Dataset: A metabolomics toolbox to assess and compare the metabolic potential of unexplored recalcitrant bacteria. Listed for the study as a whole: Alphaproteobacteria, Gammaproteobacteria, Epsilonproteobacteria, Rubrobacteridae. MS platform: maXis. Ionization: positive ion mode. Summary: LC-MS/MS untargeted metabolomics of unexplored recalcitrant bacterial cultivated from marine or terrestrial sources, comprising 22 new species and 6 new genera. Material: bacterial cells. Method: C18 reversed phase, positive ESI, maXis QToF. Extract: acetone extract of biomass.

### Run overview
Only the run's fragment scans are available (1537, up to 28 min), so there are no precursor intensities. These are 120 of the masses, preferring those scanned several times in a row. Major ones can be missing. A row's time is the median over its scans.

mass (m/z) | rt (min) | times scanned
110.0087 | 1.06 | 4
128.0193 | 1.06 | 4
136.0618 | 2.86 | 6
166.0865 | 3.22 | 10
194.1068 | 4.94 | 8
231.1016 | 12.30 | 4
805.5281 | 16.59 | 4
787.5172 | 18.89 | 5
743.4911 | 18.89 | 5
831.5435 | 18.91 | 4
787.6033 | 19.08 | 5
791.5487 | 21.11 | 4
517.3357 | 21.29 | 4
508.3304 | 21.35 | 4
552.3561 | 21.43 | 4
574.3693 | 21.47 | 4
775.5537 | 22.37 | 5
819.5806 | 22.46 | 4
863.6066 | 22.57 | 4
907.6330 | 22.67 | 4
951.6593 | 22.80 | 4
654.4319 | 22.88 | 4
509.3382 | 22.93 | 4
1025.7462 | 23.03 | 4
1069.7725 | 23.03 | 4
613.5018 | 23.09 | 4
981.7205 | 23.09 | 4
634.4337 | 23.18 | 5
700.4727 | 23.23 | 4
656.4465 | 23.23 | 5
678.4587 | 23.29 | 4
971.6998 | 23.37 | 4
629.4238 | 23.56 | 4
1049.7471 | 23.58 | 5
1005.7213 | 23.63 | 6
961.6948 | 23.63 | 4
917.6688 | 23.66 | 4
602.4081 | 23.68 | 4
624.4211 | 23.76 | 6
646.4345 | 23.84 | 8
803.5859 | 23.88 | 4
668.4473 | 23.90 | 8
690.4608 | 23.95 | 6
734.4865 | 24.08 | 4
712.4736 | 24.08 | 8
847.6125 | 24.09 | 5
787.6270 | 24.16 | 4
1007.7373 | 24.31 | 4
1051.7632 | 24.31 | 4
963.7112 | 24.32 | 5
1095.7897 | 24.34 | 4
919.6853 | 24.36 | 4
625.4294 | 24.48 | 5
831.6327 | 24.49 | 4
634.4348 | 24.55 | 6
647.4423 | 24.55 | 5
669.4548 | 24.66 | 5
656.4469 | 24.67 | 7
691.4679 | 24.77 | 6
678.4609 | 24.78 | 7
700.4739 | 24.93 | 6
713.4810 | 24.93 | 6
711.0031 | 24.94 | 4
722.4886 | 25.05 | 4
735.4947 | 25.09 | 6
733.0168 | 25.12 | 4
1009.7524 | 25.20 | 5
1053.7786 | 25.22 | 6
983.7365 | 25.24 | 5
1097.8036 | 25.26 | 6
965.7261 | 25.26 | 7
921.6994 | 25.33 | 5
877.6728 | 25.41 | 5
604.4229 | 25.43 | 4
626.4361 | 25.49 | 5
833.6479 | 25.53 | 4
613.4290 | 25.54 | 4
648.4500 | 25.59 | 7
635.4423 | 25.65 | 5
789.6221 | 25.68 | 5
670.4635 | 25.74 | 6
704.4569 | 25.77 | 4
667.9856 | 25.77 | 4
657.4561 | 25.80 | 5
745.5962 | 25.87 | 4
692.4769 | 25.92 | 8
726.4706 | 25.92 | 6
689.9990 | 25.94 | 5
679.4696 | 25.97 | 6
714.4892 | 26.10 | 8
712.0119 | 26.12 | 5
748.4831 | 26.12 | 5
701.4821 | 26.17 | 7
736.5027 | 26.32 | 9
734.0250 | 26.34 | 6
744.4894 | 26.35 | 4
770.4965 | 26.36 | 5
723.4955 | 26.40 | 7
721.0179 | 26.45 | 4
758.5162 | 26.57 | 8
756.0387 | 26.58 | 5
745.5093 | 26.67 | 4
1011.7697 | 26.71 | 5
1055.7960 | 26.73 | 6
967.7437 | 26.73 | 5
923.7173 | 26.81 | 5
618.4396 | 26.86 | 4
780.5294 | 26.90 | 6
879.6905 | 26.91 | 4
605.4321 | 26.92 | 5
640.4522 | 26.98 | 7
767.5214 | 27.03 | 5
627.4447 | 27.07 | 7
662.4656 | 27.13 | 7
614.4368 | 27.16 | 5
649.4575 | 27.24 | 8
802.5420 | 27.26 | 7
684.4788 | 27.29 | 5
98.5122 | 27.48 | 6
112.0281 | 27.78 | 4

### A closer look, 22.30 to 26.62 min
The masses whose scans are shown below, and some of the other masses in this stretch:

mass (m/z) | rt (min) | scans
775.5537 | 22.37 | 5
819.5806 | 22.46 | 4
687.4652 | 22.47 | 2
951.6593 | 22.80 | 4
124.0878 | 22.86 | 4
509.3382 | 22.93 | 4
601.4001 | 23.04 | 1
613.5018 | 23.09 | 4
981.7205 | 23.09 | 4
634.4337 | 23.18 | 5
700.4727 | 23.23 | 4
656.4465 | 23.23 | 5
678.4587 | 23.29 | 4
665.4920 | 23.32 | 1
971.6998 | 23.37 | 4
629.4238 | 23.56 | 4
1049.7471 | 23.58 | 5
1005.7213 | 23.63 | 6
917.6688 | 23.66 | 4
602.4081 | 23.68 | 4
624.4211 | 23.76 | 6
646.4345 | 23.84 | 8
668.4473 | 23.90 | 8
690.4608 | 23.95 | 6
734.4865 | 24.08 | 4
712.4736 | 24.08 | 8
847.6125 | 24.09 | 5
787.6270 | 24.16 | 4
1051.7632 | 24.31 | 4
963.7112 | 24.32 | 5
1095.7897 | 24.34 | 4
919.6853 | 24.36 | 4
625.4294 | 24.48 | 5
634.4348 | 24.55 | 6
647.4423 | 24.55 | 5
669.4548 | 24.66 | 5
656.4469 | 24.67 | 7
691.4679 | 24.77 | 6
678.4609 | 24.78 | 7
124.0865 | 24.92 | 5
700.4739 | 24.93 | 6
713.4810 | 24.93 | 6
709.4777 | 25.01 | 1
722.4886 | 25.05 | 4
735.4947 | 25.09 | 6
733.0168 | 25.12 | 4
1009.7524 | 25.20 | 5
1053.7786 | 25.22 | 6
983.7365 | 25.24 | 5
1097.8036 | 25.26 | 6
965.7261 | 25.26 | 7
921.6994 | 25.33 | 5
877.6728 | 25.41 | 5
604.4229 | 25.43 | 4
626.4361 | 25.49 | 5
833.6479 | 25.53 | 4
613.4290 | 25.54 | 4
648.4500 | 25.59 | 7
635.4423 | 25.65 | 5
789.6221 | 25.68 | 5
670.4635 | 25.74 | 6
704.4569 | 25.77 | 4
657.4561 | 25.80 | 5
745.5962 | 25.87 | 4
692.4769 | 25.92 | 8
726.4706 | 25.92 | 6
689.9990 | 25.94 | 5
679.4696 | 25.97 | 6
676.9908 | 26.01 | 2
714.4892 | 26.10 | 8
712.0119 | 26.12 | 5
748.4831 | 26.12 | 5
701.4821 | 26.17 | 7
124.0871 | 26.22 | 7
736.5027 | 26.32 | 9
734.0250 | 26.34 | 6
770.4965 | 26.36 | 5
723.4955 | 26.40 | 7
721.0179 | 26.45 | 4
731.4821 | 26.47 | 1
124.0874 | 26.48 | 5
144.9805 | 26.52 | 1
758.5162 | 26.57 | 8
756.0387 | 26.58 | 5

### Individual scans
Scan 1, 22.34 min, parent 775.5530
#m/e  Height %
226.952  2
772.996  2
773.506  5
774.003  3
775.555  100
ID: Best ion formula, uncertain: C40H80NaO12+. Another ion of the same compound would help confirm this.

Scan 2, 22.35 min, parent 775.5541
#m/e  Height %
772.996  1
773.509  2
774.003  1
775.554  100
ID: Best ion formula, uncertain: C40H80NaO12+. Another ion of the same compound would help confirm this.

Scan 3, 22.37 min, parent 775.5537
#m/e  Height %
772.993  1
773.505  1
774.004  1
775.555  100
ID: Best ion formula, uncertain: C40H80NaO12+. Another ion of the same compound would help confirm this.

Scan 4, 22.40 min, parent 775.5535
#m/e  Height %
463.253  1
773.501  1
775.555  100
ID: Best ion formula, uncertain: C40H80NaO12+. Another ion of the same compound would help confirm this.

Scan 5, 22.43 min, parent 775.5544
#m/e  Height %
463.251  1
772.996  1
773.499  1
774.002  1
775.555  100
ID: Best ion formula, uncertain: C40H80NaO12+. Another ion of the same compound would help confirm this.

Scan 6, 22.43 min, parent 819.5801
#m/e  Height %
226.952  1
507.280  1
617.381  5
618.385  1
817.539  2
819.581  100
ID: C42H84NaO13+; most likely C42H84O13 as [M+Na]+. No structure assigned. Another ion of the same compound would help confirm this.
Assigned peaks: 507.280 = C22H44NaO11+ | 617.381 = C30H58NaO11+ | 819.581 = C42H84NaO13+ precursor

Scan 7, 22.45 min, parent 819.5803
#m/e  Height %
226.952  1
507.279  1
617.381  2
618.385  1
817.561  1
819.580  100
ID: C42H84NaO13+; most likely C42H84O13 as [M+Na]+. No structure assigned. Another ion of the same compound would help confirm this.
Assigned peaks: 507.279 = C22H44NaO11+ | 617.381 = C30H58NaO11+ | 819.580 = C42H84NaO13+ precursor

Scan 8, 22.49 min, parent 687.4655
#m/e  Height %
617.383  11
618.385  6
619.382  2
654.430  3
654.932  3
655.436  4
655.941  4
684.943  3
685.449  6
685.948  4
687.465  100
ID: Mass differences fit CH4O to 655.436. Formula candidates: C44H63O6+ 0.08.

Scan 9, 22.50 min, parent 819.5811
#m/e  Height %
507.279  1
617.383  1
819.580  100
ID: C42H84NaO13+; most likely C42H84O13 as [M+Na]+. No structure assigned. Another ion of the same compound would help confirm this.
Assigned peaks: 507.279 = C22H44NaO11+ | 617.383 = C30H58NaO11+ | 819.580 = C42H84NaO13+ precursor

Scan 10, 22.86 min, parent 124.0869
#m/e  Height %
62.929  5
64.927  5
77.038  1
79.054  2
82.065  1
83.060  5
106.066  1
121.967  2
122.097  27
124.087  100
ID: Best ion formula, uncertain: C6H10N3+. This spectrum alone may not be enough to confirm it.

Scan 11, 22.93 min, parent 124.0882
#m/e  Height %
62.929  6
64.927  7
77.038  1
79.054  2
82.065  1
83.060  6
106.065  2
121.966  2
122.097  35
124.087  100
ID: Best ion formula, uncertain: C6H10N3+.

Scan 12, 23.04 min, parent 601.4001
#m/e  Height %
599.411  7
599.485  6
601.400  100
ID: Best ion formula, uncertain: C41H54NaO2+. Another ion of the same compound would help confirm this.

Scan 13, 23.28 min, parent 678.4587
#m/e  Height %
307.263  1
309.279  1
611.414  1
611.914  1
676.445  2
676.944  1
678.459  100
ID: Best ion formula, uncertain: C39H60N5O5+. A better scan would help confirm this.

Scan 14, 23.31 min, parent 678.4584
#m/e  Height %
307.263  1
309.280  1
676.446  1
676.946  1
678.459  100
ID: Best ion formula, uncertain: C39H60N5O5+. A better scan would help confirm this.
Assigned peaks: 307.263 = C20H35O2+ | 309.280 = C20H37O2+ | 678.459 = C39H60N5O5+ precursor

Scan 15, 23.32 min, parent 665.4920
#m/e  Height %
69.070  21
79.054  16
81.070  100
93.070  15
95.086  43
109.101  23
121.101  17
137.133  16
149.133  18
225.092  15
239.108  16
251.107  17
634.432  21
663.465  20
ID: Fragments with one fitting formula: 149.133 C11H17+, 69.070 C5H9+.

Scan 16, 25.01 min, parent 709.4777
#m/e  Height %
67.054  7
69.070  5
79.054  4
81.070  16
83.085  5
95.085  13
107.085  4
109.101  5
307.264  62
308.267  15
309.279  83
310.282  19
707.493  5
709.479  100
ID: Fragments with one fitting formula: 83.085 C6H11+, 69.070 C5H9+.

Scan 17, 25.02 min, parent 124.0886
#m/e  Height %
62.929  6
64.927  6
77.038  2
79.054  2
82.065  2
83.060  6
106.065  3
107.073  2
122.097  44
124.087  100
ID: Best ion formula, uncertain: C6H10N3+.

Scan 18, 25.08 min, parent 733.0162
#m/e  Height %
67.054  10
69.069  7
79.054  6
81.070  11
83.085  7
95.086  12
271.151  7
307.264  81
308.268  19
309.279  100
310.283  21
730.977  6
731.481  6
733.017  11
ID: Fragments with one fitting formula: 83.085 C6H11+, 69.069 C5H9+.

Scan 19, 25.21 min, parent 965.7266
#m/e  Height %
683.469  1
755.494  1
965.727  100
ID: Tentatively CCCCCCCCC=CCCCCCCCC(=O)OCCOCCOCCOCCOCCOCCOCCOCCOCCOC(=O)CCCCCCCC=CCCCCCCCC or a related isomer (C54H102O12, [M+Na]+). A better scan would help confirm this.
Assigned peaks: 755.494 = C39H72NaO12+ | 965.727 = C54H102NaO12+ precursor

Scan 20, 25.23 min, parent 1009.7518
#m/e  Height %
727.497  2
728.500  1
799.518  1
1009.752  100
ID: C56H106NaO13+; most likely C56H106O13 as [M+Na]+. No structure assigned. A better scan would help confirm this.
Assigned peaks: 799.518 = C41H76NaO13+ | 1009.752 = C56H106NaO13+ precursor
Chance of each structure for C56H106O13 [M+Na]+: 0.13 CCCCCCCCC=CCCCCCCCC(=O)OCCOCCOCCOCCOCCOCCOCCOCCOCCOCCOC(=O)CCCCCCCC=CCCCCCCCC (in silico) | 0.87 something else

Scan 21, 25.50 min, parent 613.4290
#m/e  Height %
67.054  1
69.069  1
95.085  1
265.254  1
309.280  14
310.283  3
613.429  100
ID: C32H62NaO9+; most likely C32H62O9 as [M+Na]+. No structure assigned.
Assigned peaks: 67.054 = C5H7+ | 69.069 = C5H9+ | 95.085 = C7H11+ | 265.254 = C18H33O+ | 613.429 = C32H62NaO9+ precursor
Chance of each structure for C32H62O9 [M+Na]+: 0.20 CCCCCCCCC=CCCCCCCCC(=O)OCCOCCOCCOCCOCCOCCOCCO (in silico) | 0.80 something else

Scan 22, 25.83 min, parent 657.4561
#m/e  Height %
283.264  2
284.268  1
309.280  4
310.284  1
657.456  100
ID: Likely CCCCCCCCC=CCCCCCCCC(=O)OCCOCCOCCOCCOCCOCCOCCOCCO or a close isomer (C34H66O10, [M+Na]+).
Assigned peaks: 283.264 = C18H35O2+ | 309.280 = C20H37O2+ | 657.456 = C34H66NaO10+ precursor

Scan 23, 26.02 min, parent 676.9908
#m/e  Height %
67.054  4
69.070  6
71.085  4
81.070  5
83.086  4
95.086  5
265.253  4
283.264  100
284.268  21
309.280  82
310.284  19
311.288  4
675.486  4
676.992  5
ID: Fragments with one fitting formula: 95.086 C7H11+, 69.070 C5H9+.

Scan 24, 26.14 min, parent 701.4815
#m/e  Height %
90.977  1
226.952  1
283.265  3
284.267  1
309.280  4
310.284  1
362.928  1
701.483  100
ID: Tentatively CCCCCCCCC=CCCCCCCCC(=O)OCCOCCOCCOCCOCCOCCOCCOCCOCCO or a related isomer (C36H70O11, [M+Na]+).
Assigned peaks: 283.265 = C18H35O2+ | 701.483 = C36H70NaO11+ precursor

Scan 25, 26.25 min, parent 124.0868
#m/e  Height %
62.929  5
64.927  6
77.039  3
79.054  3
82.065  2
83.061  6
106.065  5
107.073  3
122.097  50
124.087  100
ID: Best ion formula, uncertain: C6H10N3+. This spectrum alone may not be enough to confirm it.

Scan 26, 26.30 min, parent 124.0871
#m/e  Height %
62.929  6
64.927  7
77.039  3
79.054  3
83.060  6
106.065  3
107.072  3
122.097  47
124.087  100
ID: Best ion formula, uncertain: C6H10N3+. This spectrum alone may not be enough to confirm it.

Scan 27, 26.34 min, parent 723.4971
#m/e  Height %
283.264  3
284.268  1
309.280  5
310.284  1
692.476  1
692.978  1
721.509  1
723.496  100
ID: Formula candidates: C41H72O8P+ 0.18.

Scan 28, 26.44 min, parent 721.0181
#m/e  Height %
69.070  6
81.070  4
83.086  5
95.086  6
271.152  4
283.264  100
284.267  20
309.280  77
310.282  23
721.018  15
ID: Fragments with one fitting formula: 95.086 C7H11+, 83.086 C6H11+, 69.070 C5H9+.

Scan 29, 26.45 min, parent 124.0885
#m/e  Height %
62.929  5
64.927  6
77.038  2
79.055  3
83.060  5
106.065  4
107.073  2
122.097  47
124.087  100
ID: Best ion formula, uncertain: C6H10N3+.

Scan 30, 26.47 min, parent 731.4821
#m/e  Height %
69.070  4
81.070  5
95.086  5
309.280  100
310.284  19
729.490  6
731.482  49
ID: Formula candidates: C39H72O10P+ 0.13.

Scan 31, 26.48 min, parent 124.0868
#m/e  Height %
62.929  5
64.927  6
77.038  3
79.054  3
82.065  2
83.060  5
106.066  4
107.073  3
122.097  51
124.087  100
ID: Best ion formula, uncertain: C6H10N3+.

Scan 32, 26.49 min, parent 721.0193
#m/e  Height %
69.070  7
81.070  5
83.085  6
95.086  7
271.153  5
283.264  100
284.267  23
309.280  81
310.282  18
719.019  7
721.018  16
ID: Fragments with one fitting formula: 83.085 C6H11+, 69.070 C5H9+.

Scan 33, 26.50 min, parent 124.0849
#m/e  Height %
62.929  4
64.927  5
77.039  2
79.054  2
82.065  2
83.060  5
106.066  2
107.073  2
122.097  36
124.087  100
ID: Unassigned.

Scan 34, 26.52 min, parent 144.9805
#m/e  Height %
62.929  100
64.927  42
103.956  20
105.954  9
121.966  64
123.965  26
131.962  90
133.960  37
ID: Likely inorganic or metal-containing ion.

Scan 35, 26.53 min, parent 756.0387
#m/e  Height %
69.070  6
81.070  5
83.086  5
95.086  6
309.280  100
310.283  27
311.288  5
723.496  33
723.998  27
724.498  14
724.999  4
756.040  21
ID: Fragments with one fitting formula: 95.086 C7H11+, 83.086 C6H11+, 69.070 C5H9+.

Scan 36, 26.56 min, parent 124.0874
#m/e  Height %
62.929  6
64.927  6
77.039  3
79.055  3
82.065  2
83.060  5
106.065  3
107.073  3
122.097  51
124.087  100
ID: Best ion formula, uncertain: C6H10N3+.

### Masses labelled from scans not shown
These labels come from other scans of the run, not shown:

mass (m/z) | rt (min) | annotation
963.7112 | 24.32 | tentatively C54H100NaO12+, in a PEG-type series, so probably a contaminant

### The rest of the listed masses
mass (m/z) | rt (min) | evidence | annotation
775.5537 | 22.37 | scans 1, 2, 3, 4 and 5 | tentatively C40H80NaO12+, in a PEG-type series, so probably a contaminant
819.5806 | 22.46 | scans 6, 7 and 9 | probably C42H84O13 [M+Na]+, in a PEG-type series, so probably a contaminant
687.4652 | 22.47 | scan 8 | unknown
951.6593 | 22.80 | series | probably a PEG-type polymer or detergent, one of a series with steps of C2H4O
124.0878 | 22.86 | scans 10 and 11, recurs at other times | tentatively C6H10N3+ (perhaps background, or a peak's tail)
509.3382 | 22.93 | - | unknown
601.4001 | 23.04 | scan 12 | tentatively C41H54NaO2+
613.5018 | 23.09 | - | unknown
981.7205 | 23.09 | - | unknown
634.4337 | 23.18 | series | probably a PEG-type polymer or detergent, one of a series with steps of C2H4O
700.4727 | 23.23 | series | probably a PEG-type polymer or detergent, one of a series with steps of C2H4O
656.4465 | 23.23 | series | probably a PEG-type polymer or detergent, one of a series with steps of C2H4O
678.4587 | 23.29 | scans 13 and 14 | tentatively C39H60N5O5+
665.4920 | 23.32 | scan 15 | unknown
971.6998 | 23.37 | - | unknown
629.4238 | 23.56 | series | probably a PEG-type polymer or detergent, one of a series with steps of C2H4O
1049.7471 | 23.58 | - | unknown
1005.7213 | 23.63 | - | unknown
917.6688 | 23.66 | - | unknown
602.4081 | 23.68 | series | probably a PEG-type polymer or detergent, one of a series with steps of C2H4O
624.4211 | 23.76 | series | probably a PEG-type polymer or detergent, one of a series with steps of C2H4O
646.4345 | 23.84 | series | probably a PEG-type polymer or detergent, one of a series with steps of C2H4O
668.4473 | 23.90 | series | probably a PEG-type polymer or detergent, one of a series with steps of C2H4O
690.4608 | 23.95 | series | probably a PEG-type polymer or detergent, one of a series with steps of C2H4O
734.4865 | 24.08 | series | probably a PEG-type polymer or detergent, one of a series with steps of C2H4O
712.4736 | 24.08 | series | probably a PEG-type polymer or detergent, one of a series with steps of C2H4O
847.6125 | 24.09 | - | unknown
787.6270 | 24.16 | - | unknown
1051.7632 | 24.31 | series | probably a PEG-type polymer or detergent, one of a series with steps of C2H4O
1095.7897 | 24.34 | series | probably a PEG-type polymer or detergent, one of a series with steps of C2H4O
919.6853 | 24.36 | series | probably a PEG-type polymer or detergent, one of a series with steps of C2H4O
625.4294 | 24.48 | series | probably a PEG-type polymer or detergent, one of a series with steps of C2H4O
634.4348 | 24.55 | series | probably a PEG-type polymer or detergent, one of a series with steps of C2H4O
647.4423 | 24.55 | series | probably a PEG-type polymer or detergent, one of a series with steps of C2H4O
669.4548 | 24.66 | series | probably a PEG-type polymer or detergent, one of a series with steps of C2H4O
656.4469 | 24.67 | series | probably a PEG-type polymer or detergent, one of a series with steps of C2H4O
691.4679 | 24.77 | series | probably a PEG-type polymer or detergent, one of a series with steps of C2H4O
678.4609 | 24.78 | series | probably a PEG-type polymer or detergent, one of a series with steps of C2H4O
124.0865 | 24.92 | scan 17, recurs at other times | tentatively C6H10N3+ (perhaps background, or a peak's tail)
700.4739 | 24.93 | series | probably a PEG-type polymer or detergent, one of a series with steps of C2H4O
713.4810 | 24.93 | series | probably a PEG-type polymer or detergent, one of a series with steps of C2H4O
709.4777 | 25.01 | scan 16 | unknown
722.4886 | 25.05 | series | probably a PEG-type polymer or detergent, one of a series with steps of C2H4O
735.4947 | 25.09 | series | probably a PEG-type polymer or detergent, one of a series with steps of C2H4O
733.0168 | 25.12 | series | probably a PEG-type polymer or detergent, one of a series with steps of C2H4O
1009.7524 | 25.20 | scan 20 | probably C56H106O13 [M+Na]+, in a PEG-type series, so probably a contaminant
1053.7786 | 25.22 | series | probably a PEG-type polymer or detergent, one of a series with steps of C2H4O
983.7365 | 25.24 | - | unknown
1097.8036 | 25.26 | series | probably a PEG-type polymer or detergent, one of a series with steps of C2H4O
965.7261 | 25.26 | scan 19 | tentatively CCCCCCCCC=CCCCCCCCC(=O)OCCOCCOCCOCCOCCOCCOCCOCCOCCOC(=O)CCCCCCCC=CCCCCCCCC or an isomer, C54H102O12 [M+Na]+, usually a lab contaminant
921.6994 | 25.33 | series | probably a PEG-type polymer or detergent, one of a series with steps of C2H4O
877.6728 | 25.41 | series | probably a PEG-type polymer or detergent, one of a series with steps of C2H4O
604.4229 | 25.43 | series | probably a PEG-type polymer or detergent, one of a series with steps of C2H4O
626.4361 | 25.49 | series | probably a PEG-type polymer or detergent, one of a series with steps of C2H4O
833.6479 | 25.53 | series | probably a PEG-type polymer or detergent, one of a series with steps of C2H4O
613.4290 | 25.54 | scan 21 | probably C32H62O9 [M+Na]+, in a PEG-type series, so probably a contaminant
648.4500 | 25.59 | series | probably a PEG-type polymer or detergent, one of a series with steps of C2H4O
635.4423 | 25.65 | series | probably a PEG-type polymer or detergent, one of a series with steps of C2H4O
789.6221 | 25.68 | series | probably a PEG-type polymer or detergent, one of a series with steps of C2H4O
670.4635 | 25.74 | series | probably a PEG-type polymer or detergent, one of a series with steps of C2H4O
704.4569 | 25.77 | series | probably a PEG-type polymer or detergent, one of a series with steps of C2H4O
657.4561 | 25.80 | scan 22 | likely CCCCCCCCC=CCCCCCCCC(=O)OCCOCCOCCOCCOCCOCCOCCOCCO or an isomer, C34H66O10 [M+Na]+, usually a lab contaminant
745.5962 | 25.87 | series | probably a PEG-type polymer or detergent, one of a series with steps of C2H4O
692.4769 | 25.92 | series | probably a PEG-type polymer or detergent, one of a series with steps of C2H4O
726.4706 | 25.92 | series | probably a PEG-type polymer or detergent, one of a series with steps of C2H4O
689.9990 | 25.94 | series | probably a PEG-type polymer or detergent, one of a series with steps of C2H4O
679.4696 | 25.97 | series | probably a PEG-type polymer or detergent, one of a series with steps of C2H4O
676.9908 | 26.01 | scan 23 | unknown
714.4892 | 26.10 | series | probably a PEG-type polymer or detergent, one of a series with steps of C2H4O
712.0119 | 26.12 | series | probably a PEG-type polymer or detergent, one of a series with steps of C2H4O
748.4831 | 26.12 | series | probably a PEG-type polymer or detergent, one of a series with steps of C2H4O
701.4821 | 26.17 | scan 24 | tentatively CCCCCCCCC=CCCCCCCCC(=O)OCCOCCOCCOCCOCCOCCOCCOCCOCCO or an isomer, C36H70O11 [M+Na]+, usually a lab contaminant
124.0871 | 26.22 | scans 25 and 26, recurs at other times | tentatively C6H10N3+ (perhaps background, or a peak's tail)
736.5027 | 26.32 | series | probably a PEG-type polymer or detergent, one of a series with steps of C2H4O
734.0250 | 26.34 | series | probably a PEG-type polymer or detergent, one of a series with steps of C2H4O
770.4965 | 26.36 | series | probably a PEG-type polymer or detergent, one of a series with steps of C2H4O
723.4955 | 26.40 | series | probably a PEG-type polymer or detergent, one of a series with steps of C2H4O
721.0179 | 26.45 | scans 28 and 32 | unknown
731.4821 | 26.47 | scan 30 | unknown
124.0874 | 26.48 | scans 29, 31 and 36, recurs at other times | tentatively C6H10N3+ (perhaps background, or a peak's tail)
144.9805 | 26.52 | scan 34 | probably an inorganic or metal-containing ion
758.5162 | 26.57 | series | probably a PEG-type polymer or detergent, one of a series with steps of C2H4O
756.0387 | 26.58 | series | probably a PEG-type polymer or detergent, one of a series with steps of C2H4O